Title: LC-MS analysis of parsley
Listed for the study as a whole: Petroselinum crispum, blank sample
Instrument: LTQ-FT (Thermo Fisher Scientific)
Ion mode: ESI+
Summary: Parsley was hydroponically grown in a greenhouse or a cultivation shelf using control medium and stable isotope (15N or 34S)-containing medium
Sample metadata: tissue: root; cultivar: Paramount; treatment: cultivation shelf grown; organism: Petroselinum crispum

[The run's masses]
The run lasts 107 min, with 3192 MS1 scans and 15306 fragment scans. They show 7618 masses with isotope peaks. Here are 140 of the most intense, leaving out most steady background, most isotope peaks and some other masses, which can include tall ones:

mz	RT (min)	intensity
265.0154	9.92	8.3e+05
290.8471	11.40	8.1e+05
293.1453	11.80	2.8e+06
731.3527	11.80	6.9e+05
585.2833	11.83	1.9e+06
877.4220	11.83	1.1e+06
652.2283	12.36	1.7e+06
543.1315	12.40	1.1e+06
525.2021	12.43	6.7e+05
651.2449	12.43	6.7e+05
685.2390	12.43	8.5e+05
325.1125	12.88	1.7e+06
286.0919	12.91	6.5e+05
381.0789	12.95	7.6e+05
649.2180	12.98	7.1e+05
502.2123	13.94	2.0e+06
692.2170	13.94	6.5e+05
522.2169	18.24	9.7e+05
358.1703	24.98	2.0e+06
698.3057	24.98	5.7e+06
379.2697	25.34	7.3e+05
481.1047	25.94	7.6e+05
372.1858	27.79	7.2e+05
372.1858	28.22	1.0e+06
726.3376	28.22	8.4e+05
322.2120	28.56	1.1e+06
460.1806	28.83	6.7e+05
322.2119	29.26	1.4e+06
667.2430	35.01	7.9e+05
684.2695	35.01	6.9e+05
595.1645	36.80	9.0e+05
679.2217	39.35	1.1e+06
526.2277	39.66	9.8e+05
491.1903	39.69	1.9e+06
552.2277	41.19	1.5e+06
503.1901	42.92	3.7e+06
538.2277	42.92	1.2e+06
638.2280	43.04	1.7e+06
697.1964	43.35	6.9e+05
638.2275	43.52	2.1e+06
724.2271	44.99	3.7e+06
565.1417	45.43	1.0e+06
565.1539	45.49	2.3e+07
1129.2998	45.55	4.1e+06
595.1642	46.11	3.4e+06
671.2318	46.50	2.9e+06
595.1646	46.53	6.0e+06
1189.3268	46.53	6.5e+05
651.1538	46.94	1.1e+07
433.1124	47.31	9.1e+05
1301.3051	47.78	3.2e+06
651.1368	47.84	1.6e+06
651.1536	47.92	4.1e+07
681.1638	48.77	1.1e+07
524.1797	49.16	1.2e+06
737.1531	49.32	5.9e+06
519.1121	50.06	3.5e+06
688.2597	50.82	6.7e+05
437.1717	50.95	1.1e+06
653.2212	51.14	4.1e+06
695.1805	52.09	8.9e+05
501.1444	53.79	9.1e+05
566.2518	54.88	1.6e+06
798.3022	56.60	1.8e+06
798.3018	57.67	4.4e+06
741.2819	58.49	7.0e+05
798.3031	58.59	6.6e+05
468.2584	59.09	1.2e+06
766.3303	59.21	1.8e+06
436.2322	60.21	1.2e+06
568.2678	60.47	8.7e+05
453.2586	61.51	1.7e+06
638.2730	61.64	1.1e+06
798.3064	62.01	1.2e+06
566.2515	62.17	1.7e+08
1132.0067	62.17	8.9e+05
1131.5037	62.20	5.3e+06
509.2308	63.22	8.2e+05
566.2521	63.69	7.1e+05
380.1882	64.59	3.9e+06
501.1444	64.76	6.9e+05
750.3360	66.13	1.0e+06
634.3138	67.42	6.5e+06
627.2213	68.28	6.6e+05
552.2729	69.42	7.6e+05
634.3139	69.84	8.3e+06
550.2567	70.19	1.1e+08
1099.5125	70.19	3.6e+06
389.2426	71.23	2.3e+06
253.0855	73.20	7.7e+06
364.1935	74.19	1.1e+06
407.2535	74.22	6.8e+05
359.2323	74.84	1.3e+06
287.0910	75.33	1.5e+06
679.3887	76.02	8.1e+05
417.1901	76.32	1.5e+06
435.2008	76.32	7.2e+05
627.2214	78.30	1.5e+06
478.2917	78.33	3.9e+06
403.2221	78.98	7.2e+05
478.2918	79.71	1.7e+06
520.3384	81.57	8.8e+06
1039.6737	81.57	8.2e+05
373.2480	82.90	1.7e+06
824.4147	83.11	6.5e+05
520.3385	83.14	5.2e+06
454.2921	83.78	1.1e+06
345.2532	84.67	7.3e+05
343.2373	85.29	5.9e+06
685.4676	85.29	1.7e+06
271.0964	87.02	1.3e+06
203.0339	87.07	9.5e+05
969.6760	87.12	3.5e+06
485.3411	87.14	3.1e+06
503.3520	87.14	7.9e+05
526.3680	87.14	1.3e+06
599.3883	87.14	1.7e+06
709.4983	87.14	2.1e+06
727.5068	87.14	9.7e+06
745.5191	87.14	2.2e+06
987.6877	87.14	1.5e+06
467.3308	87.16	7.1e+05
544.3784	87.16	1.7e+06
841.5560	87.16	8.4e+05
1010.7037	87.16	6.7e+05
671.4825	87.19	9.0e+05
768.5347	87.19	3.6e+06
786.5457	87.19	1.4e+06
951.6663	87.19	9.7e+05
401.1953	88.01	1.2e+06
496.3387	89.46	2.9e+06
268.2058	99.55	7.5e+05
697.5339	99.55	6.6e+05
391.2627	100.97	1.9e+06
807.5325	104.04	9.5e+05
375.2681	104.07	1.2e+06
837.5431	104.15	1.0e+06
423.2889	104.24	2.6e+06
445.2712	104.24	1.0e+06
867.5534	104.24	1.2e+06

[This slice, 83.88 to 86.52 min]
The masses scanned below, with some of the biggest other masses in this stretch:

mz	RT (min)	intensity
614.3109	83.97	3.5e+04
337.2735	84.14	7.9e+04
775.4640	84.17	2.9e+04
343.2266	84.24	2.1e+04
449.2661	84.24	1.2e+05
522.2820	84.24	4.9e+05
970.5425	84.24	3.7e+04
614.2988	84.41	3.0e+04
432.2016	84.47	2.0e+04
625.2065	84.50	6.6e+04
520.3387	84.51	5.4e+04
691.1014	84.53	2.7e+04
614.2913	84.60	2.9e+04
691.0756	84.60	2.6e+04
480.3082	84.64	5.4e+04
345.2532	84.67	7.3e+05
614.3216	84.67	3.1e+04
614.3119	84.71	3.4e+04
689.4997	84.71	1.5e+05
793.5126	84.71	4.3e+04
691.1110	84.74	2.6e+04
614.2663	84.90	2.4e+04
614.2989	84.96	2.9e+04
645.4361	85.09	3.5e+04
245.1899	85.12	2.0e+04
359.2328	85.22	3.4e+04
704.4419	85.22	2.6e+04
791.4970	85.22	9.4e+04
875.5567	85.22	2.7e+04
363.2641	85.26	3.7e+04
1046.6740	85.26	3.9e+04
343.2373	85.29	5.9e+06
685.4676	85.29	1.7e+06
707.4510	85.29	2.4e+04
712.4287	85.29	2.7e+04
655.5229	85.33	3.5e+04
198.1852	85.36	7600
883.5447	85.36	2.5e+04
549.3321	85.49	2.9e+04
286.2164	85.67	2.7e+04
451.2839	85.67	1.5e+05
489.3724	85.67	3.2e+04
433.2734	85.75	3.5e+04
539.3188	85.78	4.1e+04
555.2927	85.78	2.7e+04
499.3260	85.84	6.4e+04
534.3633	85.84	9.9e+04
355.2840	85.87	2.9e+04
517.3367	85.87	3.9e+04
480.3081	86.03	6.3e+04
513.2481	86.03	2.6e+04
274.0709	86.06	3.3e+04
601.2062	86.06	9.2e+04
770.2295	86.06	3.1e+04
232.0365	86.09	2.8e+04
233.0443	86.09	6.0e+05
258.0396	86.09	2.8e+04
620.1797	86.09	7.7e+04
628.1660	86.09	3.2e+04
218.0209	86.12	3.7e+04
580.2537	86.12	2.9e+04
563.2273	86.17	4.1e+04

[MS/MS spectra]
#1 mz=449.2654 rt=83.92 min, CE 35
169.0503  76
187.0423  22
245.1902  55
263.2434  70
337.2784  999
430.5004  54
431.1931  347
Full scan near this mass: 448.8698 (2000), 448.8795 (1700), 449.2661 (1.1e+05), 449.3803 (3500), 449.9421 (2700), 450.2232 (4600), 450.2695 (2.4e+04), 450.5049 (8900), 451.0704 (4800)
Ion formula probably C22H42O7P+. Some main peaks are unassigned, so the spectrum may be mixed.

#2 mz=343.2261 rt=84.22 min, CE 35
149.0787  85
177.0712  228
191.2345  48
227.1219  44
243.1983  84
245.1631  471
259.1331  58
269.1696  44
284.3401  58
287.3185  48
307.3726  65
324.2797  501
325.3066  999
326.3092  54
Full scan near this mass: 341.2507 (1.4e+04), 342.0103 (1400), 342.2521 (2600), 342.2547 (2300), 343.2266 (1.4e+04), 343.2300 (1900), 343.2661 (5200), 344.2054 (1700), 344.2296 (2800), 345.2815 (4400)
Ion formula probably C22H31O3+. This scan alone may not settle the call. Some main peaks are unassigned, so the spectrum may be mixed.

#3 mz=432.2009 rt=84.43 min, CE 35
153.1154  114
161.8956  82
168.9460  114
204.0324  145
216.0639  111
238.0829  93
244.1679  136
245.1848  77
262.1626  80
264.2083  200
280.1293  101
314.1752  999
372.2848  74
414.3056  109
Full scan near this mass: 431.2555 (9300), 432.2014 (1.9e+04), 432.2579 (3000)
Ion formula probably C23H30NO7+.
Annotated peaks:
- 314.1752 C19H24NO3+ (C4H6O4 lost)

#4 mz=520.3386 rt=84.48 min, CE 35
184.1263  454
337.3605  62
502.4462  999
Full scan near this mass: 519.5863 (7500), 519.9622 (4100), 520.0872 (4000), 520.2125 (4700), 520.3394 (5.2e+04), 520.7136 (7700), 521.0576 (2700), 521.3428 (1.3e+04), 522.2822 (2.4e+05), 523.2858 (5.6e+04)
Ion formula probably C26H51NO7P+. This scan alone may not settle the call. Some main peaks are unassigned, so the spectrum may be mixed.

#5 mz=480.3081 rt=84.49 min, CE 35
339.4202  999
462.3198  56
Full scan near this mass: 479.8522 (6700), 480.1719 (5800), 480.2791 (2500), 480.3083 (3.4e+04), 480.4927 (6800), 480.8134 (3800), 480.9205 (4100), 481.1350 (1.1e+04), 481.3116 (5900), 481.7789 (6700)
Ion formula probably C23H47NO7P+. This scan alone may not settle the call. Some main peaks are unassigned, so the spectrum may be mixed. The spectrum may be mixed.

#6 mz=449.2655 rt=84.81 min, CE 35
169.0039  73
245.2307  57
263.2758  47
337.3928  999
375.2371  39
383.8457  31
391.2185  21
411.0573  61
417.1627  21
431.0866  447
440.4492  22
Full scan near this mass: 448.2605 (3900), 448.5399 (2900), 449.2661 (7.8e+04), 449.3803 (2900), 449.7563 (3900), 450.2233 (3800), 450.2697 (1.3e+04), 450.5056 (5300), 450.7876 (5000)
Ion formula probably C22H42O7P+. This scan alone may not settle the call. Some main peaks are unassigned, so the spectrum may be mixed.

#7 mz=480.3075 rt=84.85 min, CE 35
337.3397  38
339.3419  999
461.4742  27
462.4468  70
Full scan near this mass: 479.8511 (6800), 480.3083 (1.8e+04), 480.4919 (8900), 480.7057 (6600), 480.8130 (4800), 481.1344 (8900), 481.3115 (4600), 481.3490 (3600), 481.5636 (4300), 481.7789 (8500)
Ion formula probably C23H47NO7P+. This scan alone may not settle the call. Some main peaks are unassigned, so the spectrum may be mixed. The spectrum may be mixed.

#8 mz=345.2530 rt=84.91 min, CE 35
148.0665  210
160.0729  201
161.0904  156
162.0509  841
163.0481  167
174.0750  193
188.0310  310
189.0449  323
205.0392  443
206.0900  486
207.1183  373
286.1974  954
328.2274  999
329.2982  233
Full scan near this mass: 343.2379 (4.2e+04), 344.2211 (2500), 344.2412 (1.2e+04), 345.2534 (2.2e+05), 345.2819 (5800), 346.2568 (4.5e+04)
Ion formula probably C21H33N2O2+. Some main peaks are unassigned, so the spectrum may be mixed.

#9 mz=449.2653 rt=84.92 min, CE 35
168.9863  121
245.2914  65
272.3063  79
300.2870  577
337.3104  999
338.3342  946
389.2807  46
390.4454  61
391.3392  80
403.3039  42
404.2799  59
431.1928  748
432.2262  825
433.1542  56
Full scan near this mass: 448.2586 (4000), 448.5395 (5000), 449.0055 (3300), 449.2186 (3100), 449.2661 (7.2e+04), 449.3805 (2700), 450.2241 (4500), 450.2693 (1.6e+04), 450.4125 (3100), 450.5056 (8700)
Ion formula probably C22H42O7P+. This scan alone may not settle the call. Some main peaks are unassigned, so the spectrum may be mixed.

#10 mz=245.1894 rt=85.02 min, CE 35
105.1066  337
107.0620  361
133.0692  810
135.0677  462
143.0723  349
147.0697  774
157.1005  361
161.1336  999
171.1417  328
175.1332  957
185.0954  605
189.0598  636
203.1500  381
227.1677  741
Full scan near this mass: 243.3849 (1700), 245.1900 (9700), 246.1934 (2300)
By mass alone: 157.1005 C12H13+. No formula scored well. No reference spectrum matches.

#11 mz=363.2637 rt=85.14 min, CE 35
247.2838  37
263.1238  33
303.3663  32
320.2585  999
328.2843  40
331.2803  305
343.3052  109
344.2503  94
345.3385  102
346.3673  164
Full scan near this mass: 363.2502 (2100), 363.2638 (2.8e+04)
Ion formula probably C21H35N2O3+.
Annotated peaks:
- 320.2585 C20H34NO2+ (HNCO lost)

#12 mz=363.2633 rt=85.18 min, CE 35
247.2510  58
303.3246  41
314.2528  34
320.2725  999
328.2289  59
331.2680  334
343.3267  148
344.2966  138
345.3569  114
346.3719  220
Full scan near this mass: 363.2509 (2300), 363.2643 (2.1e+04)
Ion formula probably C21H35N2O3+. This scan alone may not settle the call. Some main peaks are unassigned, so the spectrum may be mixed.

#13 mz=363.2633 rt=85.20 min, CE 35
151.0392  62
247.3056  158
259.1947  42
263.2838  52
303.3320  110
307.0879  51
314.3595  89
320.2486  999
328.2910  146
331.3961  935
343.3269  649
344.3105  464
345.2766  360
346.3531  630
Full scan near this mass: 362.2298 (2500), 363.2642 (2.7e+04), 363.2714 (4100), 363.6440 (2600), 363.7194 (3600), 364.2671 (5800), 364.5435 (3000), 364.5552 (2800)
Ion formula probably C21H35N2O3+. This scan alone may not settle the call. Some main peaks are unassigned, so the spectrum may be mixed.

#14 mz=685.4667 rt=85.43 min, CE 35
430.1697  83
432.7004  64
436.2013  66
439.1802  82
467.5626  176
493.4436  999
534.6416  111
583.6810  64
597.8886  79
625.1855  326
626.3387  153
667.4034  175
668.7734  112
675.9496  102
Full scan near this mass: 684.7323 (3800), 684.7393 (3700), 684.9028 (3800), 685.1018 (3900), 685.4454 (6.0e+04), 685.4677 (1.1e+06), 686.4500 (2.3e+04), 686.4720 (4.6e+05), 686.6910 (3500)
Ion formula probably C41H65O8+. This scan alone may not settle the call. Some main peaks are unassigned, so the spectrum may be mixed.

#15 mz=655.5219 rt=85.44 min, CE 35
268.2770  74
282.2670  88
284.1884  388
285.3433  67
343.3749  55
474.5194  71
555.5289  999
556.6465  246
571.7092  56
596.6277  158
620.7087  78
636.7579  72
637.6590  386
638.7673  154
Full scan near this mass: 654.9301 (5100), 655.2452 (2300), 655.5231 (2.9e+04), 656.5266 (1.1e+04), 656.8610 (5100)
Likely inorganic or metal-containing ion.

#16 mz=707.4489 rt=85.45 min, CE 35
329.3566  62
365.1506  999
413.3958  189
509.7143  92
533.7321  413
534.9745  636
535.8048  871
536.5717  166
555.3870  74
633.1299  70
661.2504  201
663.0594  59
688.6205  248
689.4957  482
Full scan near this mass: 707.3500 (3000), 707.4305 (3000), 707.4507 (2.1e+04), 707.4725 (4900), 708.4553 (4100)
Ion formula probably C41H64NaO8+. This ion alone may not settle the call. Some main peaks are unassigned, so the spectrum may be mixed.

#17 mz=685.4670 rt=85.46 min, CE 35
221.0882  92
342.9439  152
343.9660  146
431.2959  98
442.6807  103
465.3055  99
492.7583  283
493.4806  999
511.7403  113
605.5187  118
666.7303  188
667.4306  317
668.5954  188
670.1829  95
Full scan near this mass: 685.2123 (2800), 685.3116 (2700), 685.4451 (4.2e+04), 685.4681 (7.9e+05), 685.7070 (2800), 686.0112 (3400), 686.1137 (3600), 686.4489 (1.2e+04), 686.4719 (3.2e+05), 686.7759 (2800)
Ion formula probably C41H65O8+. This scan alone may not settle the call. Some main peaks are unassigned, so the spectrum may be mixed.

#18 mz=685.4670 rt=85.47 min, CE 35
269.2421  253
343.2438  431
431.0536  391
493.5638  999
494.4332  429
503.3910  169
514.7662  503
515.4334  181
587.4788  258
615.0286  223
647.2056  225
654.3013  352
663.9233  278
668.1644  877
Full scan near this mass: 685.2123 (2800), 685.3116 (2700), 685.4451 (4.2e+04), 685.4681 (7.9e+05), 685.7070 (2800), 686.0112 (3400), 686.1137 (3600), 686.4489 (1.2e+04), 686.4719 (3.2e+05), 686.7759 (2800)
Ion formula probably C41H65O8+. This scan alone may not settle the call. Some main peaks are unassigned, so the spectrum may be mixed.

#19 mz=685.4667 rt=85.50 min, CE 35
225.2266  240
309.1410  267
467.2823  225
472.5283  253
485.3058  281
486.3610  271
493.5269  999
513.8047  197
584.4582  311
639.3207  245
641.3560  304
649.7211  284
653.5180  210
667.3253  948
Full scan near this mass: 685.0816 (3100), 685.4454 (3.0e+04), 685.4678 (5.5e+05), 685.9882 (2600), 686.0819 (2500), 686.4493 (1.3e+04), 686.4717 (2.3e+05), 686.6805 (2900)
Ion formula probably C41H65O8+. This scan alone may not settle the call. Some main peaks are unassigned, so the spectrum may be mixed.

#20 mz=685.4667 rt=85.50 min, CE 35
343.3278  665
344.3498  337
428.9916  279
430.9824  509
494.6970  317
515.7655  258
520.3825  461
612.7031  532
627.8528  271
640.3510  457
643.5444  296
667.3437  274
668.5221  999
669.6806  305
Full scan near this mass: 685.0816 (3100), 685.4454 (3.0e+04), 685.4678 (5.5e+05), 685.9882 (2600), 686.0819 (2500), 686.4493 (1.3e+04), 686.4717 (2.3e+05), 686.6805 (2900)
Ion formula probably C41H65O8+. This scan alone may not settle the call. Some main peaks are unassigned, so the spectrum may be mixed.

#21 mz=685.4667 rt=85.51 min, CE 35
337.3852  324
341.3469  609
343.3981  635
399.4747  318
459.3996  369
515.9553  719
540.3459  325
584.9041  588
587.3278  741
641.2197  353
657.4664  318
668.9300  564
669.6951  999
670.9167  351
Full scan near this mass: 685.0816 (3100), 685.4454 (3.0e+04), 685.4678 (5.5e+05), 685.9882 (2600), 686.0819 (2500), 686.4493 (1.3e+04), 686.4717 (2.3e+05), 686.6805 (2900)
Ion formula probably C41H65O8+. This scan alone may not settle the call. Some main peaks are unassigned, so the spectrum may be mixed.

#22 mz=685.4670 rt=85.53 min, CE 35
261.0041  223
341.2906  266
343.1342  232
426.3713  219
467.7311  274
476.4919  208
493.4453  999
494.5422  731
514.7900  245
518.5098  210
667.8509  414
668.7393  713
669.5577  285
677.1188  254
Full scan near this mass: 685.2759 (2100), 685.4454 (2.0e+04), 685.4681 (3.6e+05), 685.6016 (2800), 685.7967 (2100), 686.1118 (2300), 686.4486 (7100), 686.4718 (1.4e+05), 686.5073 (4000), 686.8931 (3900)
Ion formula probably C41H65O8+. This scan alone may not settle the call. Some main peaks are unassigned, so the spectrum may be mixed.

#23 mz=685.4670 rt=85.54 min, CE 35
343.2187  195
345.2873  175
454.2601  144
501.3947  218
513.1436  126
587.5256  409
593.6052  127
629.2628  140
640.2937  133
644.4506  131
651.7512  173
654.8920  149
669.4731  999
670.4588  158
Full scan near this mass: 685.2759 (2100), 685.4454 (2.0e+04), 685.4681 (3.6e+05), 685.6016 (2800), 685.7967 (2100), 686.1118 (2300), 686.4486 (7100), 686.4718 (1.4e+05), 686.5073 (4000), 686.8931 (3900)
Ion formula probably C41H65O8+. This scan alone may not settle the call. Some main peaks are unassigned, so the spectrum may be mixed.

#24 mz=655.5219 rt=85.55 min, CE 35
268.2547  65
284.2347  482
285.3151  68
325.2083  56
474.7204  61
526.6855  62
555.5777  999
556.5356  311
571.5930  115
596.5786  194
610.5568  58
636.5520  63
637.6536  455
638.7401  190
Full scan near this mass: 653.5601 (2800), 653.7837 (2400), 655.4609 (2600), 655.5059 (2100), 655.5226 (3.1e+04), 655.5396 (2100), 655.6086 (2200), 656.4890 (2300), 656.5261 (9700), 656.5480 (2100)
Likely inorganic or metal-containing ion.

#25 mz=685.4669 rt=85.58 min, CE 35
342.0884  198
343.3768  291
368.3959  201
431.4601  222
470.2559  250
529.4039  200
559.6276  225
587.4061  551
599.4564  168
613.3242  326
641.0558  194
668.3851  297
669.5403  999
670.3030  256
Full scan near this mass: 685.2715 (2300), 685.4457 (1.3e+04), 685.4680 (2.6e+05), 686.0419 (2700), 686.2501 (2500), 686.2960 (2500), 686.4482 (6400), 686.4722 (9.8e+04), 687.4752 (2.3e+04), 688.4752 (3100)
Ion formula probably C41H65O8+. This scan alone may not settle the call. Some main peaks are unassigned, so the spectrum may be mixed.

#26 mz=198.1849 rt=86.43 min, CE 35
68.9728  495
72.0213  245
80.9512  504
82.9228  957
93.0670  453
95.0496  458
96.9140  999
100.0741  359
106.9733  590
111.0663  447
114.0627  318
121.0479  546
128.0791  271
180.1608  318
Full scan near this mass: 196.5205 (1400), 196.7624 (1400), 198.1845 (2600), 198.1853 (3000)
Ion formula probably C12H24NO+. Some main peaks are unassigned, so the spectrum may be mixed.

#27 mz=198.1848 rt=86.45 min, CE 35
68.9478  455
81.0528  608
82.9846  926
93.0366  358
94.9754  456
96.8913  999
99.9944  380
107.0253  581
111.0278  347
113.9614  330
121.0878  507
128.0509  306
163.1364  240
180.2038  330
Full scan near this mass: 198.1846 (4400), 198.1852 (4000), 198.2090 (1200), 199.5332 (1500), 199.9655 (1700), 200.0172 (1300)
Ion formula probably C12H24NO+. Some main peaks are unassigned, so the spectrum may be mixed. The spectrum may be mixed.

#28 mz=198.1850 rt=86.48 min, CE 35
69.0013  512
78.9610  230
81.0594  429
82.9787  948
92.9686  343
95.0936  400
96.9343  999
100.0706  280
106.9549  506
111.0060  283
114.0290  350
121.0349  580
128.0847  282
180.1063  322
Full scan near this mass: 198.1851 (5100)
Ion formula probably C12H24NO+. Some main peaks are unassigned, so the spectrum may be mixed.

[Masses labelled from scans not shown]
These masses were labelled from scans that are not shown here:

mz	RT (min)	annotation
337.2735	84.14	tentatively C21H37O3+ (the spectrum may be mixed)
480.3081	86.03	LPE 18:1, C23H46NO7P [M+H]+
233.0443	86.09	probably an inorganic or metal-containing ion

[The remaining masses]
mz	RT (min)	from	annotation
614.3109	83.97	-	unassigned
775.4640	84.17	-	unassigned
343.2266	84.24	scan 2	tentatively C22H31O3+ (the spectrum may be mixed)
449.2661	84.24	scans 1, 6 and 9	tentatively C22H42O7P+ (the spectrum may be mixed)
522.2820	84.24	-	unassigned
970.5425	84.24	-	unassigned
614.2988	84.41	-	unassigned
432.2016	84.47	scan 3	tentatively C23H30NO7+
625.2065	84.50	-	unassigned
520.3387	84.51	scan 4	tentatively C26H51NO7P+ (the spectrum may be mixed)
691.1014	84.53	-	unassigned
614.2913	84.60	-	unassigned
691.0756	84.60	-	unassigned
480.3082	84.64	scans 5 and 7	tentatively C23H47NO7P+ (the spectrum may be mixed)
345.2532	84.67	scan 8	tentatively C21H33N2O2+ (the spectrum may be mixed)
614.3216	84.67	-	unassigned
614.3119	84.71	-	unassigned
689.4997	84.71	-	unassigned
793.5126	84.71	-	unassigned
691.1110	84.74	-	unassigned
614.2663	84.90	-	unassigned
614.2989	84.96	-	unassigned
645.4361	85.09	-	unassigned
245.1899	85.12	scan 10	unassigned
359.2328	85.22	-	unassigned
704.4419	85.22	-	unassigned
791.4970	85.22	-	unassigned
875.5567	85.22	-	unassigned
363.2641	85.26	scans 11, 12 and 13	tentatively C21H35N2O3+
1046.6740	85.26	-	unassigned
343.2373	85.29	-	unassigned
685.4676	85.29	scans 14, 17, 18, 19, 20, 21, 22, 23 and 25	tentatively C41H65O8+ (the spectrum may be mixed)
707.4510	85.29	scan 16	tentatively C41H64NaO8+ (the spectrum may be mixed)
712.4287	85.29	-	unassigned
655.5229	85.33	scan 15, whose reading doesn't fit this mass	unassigned
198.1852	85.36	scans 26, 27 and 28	tentatively C12H24NO+ (the spectrum may be mixed)
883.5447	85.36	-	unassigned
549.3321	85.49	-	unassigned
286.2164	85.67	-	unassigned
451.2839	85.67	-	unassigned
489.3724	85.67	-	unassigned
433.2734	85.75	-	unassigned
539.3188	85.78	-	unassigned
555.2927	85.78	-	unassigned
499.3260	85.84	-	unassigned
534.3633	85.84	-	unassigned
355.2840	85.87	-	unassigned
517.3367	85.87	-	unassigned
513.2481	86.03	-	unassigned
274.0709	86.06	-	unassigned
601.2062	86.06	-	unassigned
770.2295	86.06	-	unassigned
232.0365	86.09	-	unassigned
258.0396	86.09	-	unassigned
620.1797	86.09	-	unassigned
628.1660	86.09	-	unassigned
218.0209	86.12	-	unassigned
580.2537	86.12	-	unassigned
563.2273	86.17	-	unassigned